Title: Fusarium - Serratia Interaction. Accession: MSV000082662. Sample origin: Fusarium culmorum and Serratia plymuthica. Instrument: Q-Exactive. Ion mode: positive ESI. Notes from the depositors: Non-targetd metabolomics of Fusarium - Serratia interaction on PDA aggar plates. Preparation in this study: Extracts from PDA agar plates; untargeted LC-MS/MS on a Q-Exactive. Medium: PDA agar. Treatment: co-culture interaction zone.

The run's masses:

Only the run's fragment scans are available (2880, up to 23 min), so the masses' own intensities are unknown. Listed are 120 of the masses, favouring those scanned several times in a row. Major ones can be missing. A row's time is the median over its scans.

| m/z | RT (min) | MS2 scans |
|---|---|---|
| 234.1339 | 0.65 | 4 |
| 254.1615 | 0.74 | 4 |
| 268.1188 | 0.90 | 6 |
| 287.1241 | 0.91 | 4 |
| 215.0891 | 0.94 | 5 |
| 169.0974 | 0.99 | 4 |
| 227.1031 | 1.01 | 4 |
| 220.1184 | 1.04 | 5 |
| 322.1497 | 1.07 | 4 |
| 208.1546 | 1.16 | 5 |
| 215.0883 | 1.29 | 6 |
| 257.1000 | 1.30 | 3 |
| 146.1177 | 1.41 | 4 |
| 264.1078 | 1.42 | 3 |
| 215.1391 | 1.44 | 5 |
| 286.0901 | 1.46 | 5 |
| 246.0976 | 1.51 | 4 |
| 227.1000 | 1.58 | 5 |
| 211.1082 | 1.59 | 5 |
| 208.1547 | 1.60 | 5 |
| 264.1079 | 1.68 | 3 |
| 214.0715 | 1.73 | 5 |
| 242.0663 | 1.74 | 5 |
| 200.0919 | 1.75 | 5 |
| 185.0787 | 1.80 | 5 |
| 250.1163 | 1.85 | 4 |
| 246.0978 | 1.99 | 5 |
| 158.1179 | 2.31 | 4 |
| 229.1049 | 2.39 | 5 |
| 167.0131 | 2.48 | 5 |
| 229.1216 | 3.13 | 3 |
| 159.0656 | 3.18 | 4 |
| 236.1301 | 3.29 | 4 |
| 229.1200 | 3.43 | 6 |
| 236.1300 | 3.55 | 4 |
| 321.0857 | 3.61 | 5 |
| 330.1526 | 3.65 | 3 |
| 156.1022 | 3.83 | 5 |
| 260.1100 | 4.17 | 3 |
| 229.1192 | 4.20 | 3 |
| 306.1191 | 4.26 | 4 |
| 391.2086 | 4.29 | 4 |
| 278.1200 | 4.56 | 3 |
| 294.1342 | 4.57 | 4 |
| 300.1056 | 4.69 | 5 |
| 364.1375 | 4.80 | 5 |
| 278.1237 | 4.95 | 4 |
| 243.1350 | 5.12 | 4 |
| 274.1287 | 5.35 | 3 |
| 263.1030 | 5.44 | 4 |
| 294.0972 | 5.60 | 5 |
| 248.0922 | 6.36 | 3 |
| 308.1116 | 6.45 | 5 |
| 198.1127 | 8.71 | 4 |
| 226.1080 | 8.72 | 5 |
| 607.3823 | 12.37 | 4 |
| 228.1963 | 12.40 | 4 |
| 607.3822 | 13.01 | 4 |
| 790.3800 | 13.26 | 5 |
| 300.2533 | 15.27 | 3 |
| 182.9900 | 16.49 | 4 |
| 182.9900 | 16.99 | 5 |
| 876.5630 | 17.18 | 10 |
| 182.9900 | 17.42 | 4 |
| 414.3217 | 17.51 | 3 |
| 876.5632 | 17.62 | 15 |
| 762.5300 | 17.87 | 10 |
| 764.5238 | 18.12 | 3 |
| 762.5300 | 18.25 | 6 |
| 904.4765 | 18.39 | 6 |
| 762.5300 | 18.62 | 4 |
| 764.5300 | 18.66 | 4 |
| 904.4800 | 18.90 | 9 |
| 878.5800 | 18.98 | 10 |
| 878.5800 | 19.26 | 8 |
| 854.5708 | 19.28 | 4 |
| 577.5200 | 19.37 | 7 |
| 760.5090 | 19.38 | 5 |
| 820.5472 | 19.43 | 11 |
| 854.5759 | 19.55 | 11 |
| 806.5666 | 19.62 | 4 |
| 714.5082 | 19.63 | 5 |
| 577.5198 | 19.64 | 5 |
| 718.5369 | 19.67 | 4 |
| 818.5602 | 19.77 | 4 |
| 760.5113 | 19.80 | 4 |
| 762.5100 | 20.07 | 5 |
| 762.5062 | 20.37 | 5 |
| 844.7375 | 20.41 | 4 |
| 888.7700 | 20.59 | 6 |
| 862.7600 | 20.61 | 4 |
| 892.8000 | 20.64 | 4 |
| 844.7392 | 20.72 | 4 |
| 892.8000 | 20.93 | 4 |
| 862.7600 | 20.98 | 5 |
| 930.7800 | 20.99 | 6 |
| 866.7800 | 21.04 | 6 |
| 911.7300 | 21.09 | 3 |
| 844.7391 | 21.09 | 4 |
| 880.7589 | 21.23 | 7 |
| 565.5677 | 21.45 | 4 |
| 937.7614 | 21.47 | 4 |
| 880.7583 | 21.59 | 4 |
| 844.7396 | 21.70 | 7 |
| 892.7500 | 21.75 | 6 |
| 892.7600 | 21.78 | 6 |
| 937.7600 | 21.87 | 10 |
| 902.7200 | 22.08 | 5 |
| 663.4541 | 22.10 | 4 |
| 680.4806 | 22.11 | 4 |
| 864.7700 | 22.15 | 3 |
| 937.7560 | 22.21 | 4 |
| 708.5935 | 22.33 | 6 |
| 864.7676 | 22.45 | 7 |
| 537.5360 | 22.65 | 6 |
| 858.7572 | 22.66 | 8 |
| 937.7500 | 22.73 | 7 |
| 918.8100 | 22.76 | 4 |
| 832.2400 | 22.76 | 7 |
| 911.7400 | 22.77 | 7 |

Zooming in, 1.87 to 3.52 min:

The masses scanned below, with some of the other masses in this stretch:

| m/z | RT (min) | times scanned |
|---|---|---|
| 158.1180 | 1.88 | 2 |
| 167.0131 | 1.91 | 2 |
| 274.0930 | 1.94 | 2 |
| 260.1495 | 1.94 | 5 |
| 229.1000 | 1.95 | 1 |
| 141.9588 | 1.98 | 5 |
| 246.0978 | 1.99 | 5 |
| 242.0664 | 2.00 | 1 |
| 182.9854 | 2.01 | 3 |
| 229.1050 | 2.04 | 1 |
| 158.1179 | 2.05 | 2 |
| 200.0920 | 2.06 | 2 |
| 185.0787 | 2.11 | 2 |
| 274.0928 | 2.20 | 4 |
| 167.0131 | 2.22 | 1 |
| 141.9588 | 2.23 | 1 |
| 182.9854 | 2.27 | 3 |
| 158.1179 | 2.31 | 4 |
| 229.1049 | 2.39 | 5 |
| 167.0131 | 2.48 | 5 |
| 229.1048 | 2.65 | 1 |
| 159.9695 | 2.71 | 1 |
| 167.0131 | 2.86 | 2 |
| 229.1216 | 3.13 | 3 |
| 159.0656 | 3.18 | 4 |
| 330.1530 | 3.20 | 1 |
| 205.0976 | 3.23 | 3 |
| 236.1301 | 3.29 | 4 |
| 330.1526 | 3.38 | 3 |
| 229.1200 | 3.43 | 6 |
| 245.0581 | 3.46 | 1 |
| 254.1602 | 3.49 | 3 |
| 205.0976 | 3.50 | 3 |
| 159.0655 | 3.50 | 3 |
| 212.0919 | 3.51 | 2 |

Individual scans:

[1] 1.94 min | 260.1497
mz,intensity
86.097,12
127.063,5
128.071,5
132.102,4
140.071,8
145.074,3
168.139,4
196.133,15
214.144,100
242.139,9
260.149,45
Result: Ion C12H22NO5+, likely [M+H]+ of C12H21NO5; structure open.
Peaks:
86.097: C5H12N+
128.071: C6H10NO2+
140.071: C7H10NO2+
196.133: C11H18NO2+
214.144: C11H20NO3+
242.139: C12H20NO4+
260.149: C12H22NO5+ precursor

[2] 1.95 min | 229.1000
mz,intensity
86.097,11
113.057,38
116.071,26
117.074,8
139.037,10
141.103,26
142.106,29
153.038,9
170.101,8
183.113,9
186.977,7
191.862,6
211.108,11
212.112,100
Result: By mass alone: 116.071 C5H10NO2+, 86.097 C5H12N+.

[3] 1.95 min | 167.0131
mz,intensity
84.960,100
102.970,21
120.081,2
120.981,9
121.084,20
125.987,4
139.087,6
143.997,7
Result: Likely inorganic or metal-containing ion.

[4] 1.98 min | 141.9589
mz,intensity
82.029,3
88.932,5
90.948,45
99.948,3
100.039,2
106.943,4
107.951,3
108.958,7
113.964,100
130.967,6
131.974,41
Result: Likely inorganic or metal-containing ion.

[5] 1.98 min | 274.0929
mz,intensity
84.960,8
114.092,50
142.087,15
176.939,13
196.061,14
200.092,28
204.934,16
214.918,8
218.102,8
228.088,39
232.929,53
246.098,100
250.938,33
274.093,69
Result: Best ion formula, uncertain: C11H16NO7+. This scan alone may not settle the call.
Peaks:
114.092: C6H12NO+
142.087: C7H12NO2+
196.061: C9H10NO4+
200.092: C9H14NO4+
218.102: C9H16NO5+
228.088: C10H14NO5+
246.098: C10H16NO6+
274.093: C11H16NO7+ precursor

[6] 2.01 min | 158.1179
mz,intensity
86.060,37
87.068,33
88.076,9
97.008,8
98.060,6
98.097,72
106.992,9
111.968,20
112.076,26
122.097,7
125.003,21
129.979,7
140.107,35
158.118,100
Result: Ion C8H16NO2+, likely [M+H]+ of C8H15NO2; structure open.
Peaks:
86.060: C4H8NO+
88.076: C4H10NO+
98.060: C5H8NO+
98.097: C6H12N+
112.076: C6H10NO+
122.097: C8H12N+
140.107: C8H14NO+
158.118: C8H16NO2+ precursor

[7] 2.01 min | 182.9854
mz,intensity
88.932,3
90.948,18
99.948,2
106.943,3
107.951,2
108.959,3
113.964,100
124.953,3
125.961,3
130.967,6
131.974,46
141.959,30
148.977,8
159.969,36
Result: Likely inorganic or metal-containing ion.

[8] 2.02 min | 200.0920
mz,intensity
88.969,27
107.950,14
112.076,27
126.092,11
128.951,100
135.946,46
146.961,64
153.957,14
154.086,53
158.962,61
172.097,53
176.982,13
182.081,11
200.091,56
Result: The ion is C9H14NO4+. Some main peaks are unassigned, so the spectrum may be mixed.

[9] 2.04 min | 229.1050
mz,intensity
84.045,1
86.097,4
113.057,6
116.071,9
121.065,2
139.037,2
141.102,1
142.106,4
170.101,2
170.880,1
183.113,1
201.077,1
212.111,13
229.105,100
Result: By mass alone: 86.097 C5H12N+, 84.045 C4H6NO+. Commonly read as 86.097 (leucine or isoleucine immonium), though other structures fit.

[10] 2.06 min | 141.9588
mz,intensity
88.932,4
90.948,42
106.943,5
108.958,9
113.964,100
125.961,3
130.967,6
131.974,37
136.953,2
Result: Likely inorganic or metal-containing ion.

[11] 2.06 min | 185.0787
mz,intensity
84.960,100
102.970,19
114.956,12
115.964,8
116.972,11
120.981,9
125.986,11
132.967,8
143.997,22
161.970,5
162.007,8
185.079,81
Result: Likely inorganic or metal-containing ion.

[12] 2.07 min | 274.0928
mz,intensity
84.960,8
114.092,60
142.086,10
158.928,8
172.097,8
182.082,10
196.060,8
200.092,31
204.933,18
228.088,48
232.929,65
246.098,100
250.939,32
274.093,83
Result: Best ion formula, uncertain: C11H16NO7+. This scan alone may not settle the call.
Peaks:
114.092: C6H12NO+
142.086: C7H12NO2+
172.097: C8H14NO3+
182.082: C9H12NO3+
196.060: C9H10NO4+
200.092: C9H14NO4+
228.088: C10H14NO5+
246.098: C10H16NO6+
274.093: C11H16NO7+ precursor

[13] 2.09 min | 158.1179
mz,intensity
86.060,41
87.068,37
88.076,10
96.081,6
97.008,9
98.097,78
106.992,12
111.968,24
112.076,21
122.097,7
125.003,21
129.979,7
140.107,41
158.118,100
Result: Ion C8H16NO2+, likely [M+H]+ of C8H15NO2; structure open.
Peaks:
86.060: C4H8NO+
88.076: C4H10NO+
96.081: C6H10N+
98.097: C6H12N+
112.076: C6H10NO+
122.097: C8H12N+
140.107: C8H14NO+
158.118: C8H16NO2+ precursor

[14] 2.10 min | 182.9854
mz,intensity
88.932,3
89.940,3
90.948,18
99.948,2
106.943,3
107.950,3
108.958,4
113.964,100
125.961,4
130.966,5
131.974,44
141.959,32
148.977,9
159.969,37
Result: Likely inorganic or metal-containing ion.

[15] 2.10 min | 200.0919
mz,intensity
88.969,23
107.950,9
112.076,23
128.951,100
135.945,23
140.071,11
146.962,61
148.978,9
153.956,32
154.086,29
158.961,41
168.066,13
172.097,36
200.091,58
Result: The ion is C9H14NO4+. Some main peaks are unassigned, so the spectrum may be mixed.

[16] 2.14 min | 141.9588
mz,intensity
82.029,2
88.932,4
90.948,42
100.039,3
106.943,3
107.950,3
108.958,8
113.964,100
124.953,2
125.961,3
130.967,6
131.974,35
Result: Likely inorganic or metal-containing ion.

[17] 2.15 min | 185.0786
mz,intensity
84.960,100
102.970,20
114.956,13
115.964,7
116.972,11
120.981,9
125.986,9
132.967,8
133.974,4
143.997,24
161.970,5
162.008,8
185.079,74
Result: Likely inorganic or metal-containing ion.

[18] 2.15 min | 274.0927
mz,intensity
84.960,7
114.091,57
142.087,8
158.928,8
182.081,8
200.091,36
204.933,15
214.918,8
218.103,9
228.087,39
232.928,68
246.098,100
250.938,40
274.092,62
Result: Best ion formula, uncertain: C11H16NO7+. This scan alone may not settle the call.
Peaks:
114.091: C6H12NO+
142.087: C7H12NO2+
182.081: C9H12NO3+
200.091: C9H14NO4+
218.103: C9H16NO5+
228.087: C10H14NO5+
246.098: C10H16NO6+
274.092: C11H16NO7+ precursor

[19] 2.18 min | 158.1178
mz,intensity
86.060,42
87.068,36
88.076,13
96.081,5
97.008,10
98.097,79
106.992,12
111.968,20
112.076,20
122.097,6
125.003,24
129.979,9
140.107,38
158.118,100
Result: Ion C8H16NO2+, likely [M+H]+ of C8H15NO2; structure open.
Peaks:
86.060: C4H8NO+
88.076: C4H10NO+
96.081: C6H10N+
98.097: C6H12N+
112.076: C6H10NO+
122.097: C8H12N+
140.107: C8H14NO+
158.118: C8H16NO2+ precursor

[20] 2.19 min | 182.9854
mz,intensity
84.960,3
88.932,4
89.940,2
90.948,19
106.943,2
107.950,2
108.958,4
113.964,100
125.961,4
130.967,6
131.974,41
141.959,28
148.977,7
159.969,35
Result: Likely inorganic or metal-containing ion.

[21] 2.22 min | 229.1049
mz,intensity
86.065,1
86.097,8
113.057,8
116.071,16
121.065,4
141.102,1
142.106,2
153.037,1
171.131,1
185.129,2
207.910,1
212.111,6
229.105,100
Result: By mass alone: 86.097 C5H12N+. Commonly read as 86.097 (leucine or isoleucine immonium), though other structures fit.

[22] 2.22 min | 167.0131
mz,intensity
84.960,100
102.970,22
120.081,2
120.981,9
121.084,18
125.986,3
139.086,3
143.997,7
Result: Likely inorganic or metal-containing ion.

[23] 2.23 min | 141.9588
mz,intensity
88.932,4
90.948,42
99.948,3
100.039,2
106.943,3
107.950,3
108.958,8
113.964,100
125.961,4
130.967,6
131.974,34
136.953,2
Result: Likely inorganic or metal-containing ion.

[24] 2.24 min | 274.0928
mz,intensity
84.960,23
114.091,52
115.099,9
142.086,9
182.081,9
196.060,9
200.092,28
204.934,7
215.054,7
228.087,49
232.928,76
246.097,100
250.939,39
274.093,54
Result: Best ion formula, uncertain: C11H16NO7+. This scan alone may not settle the call.
Peaks:
114.091: C6H12NO+
142.086: C7H12NO2+
182.081: C9H12NO3+
196.060: C9H10NO4+
200.092: C9H14NO4+
215.054: C9H11O6+
228.087: C10H14NO5+
246.097: C10H16NO6+
274.093: C11H16NO7+ precursor

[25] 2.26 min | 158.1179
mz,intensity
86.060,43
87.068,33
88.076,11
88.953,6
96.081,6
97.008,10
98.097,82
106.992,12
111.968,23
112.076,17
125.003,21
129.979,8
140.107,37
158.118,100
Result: Ion C8H16NO2+, likely [M+H]+ of C8H15NO2; structure open.
Peaks:
86.060: C4H8NO+
88.076: C4H10NO+
96.081: C6H10N+
98.097: C6H12N+
112.076: C6H10NO+
140.107: C8H14NO+
158.118: C8H16NO2+ precursor

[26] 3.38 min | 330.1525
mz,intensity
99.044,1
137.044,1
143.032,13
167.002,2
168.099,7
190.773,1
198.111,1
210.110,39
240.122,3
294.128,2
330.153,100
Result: Ion C13H25NNaO7+, likely [M+Na]+ of C13H25NO7; structure open.
Peaks:
143.032: C4H8NaO4+
168.099: C7H15NNaO2+
210.110: C9H17NNaO3+
330.153: C13H25NNaO7+ precursor

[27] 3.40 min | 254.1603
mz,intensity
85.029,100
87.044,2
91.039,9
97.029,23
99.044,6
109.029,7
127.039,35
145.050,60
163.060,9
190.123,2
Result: Ion C10H24NO6+, likely [M+NH4]+ of C10H20O6; structure open.
Ranked candidates for C10H20O6 [M+NH4]+:
Butyl-a-glucopyranoside, CCCCOC1OC(CO)C(O)C(O)C1O 15%
2-butan-2-yloxy-6-(hydroxymethyl)oxane-3,4,5-triol, CCC(C)OC1OC(CO)C(O)C(O)C1O 9%
2-(hydroxymethyl)-6-(2-methylpropoxy)oxane-3,4,5-triol, CC(C)COC1OC(CO)C(O)C(O)C1O 7%
n-butyl-beta-d-fructopyranoside, CCCCOC1(CO)OCC(O)C(O)C1O 3%
something else 66%
Peaks:
85.029: C4H5O2+
91.039: C3H7O3+
97.029: C5H5O2+
99.044: C5H7O2+
109.029: C6H5O2+
127.039: C6H7O3+

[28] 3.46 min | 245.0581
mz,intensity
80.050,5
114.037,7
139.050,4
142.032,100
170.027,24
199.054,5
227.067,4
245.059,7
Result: Ion C9H13N2O4S+, likely [M+H]+ of C9H12N2O4S; structure open.
Ranked candidates for C9H12N2O4S [M+H]+:
O=C(O)CNC(=O)C1CSC2CCC(=O)N21 (in silico) 10%
O=C(O)CNC(=O)C12CCC(=O)N1CCS2 (in silico) 5%
something else 85%
Peaks:
80.050: C5H6N+
114.037: C5H8NS+
142.032: C6H8NOS+
170.027: C7H8NO2S+
199.054: C8H11N2O2S+
245.059: C9H13N2O4S+ precursor

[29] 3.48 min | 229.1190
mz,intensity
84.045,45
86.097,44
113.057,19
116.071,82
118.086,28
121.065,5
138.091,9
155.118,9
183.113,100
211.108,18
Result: Formula C10H16N2O4, ion [M+H]+. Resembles Pyroglutamylvaline (CC(C)C(NC(=O)C1CCC(=O)N1)C(=O)O) but not peak for peak; possibly an isomer.
Peaks:
84.045: C4H6NO+
86.097: C5H12N+
116.071: C5H10NO2+
118.086: C5H12NO2+
138.091: C8H12NO+
155.118: C8H15N2O+
183.113: C9H15N2O2+
211.108: C10H15N2O3+

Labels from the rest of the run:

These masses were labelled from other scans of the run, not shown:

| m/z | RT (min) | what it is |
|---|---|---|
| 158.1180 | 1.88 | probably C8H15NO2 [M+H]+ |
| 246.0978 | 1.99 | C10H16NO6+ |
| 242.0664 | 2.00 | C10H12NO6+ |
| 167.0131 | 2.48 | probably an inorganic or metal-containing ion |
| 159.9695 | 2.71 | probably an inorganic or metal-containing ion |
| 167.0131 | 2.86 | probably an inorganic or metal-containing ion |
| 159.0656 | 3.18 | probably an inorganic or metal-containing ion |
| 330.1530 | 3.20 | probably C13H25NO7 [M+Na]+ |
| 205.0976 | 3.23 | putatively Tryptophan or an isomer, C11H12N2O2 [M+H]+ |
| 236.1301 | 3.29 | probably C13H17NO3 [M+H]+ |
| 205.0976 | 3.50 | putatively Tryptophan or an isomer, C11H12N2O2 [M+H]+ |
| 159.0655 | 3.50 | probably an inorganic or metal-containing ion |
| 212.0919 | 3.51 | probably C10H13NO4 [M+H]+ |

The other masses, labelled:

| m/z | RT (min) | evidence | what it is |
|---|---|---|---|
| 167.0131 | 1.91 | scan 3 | probably an inorganic or metal-containing ion |
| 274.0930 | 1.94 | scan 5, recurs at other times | tentatively C11H16NO7+ (perhaps background, or a peak's tail) |
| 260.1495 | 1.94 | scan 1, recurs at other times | probably C12H21NO5 [M+H]+ (perhaps background, or a peak's tail) |
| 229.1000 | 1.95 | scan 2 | no label |
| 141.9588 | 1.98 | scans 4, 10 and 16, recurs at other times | probably an inorganic or metal-containing ion (perhaps background, or a peak's tail) |
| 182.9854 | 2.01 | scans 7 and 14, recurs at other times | probably an inorganic or metal-containing ion (perhaps background, or a peak's tail) |
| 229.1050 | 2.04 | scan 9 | no label |
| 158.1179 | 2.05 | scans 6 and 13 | probably C8H15NO2 [M+H]+ |
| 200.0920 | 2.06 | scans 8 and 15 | probably C9H14NO4+ (the spectrum may be mixed) |
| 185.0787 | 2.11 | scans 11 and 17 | probably an inorganic or metal-containing ion |
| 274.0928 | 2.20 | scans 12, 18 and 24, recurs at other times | tentatively C11H16NO7+ (perhaps background, or a peak's tail) |
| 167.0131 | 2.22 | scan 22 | probably an inorganic or metal-containing ion |
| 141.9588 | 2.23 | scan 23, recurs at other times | probably an inorganic or metal-containing ion (perhaps background, or a peak's tail) |
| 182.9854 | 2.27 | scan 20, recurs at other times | probably an inorganic or metal-containing ion (perhaps background, or a peak's tail) |
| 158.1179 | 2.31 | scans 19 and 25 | probably C8H15NO2 [M+H]+ |
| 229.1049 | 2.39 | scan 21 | no label |
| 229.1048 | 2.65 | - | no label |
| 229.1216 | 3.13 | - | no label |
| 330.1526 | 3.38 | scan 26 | probably C13H25NO7 [M+Na]+ |
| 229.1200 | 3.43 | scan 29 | tentatively Pyroglutamylvaline or an isomer, C10H16N2O4 [M+H]+ |
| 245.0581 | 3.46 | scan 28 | probably C9H12N2O4S [M+H]+ |
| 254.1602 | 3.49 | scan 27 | probably C10H20O6 [M+NH4]+ |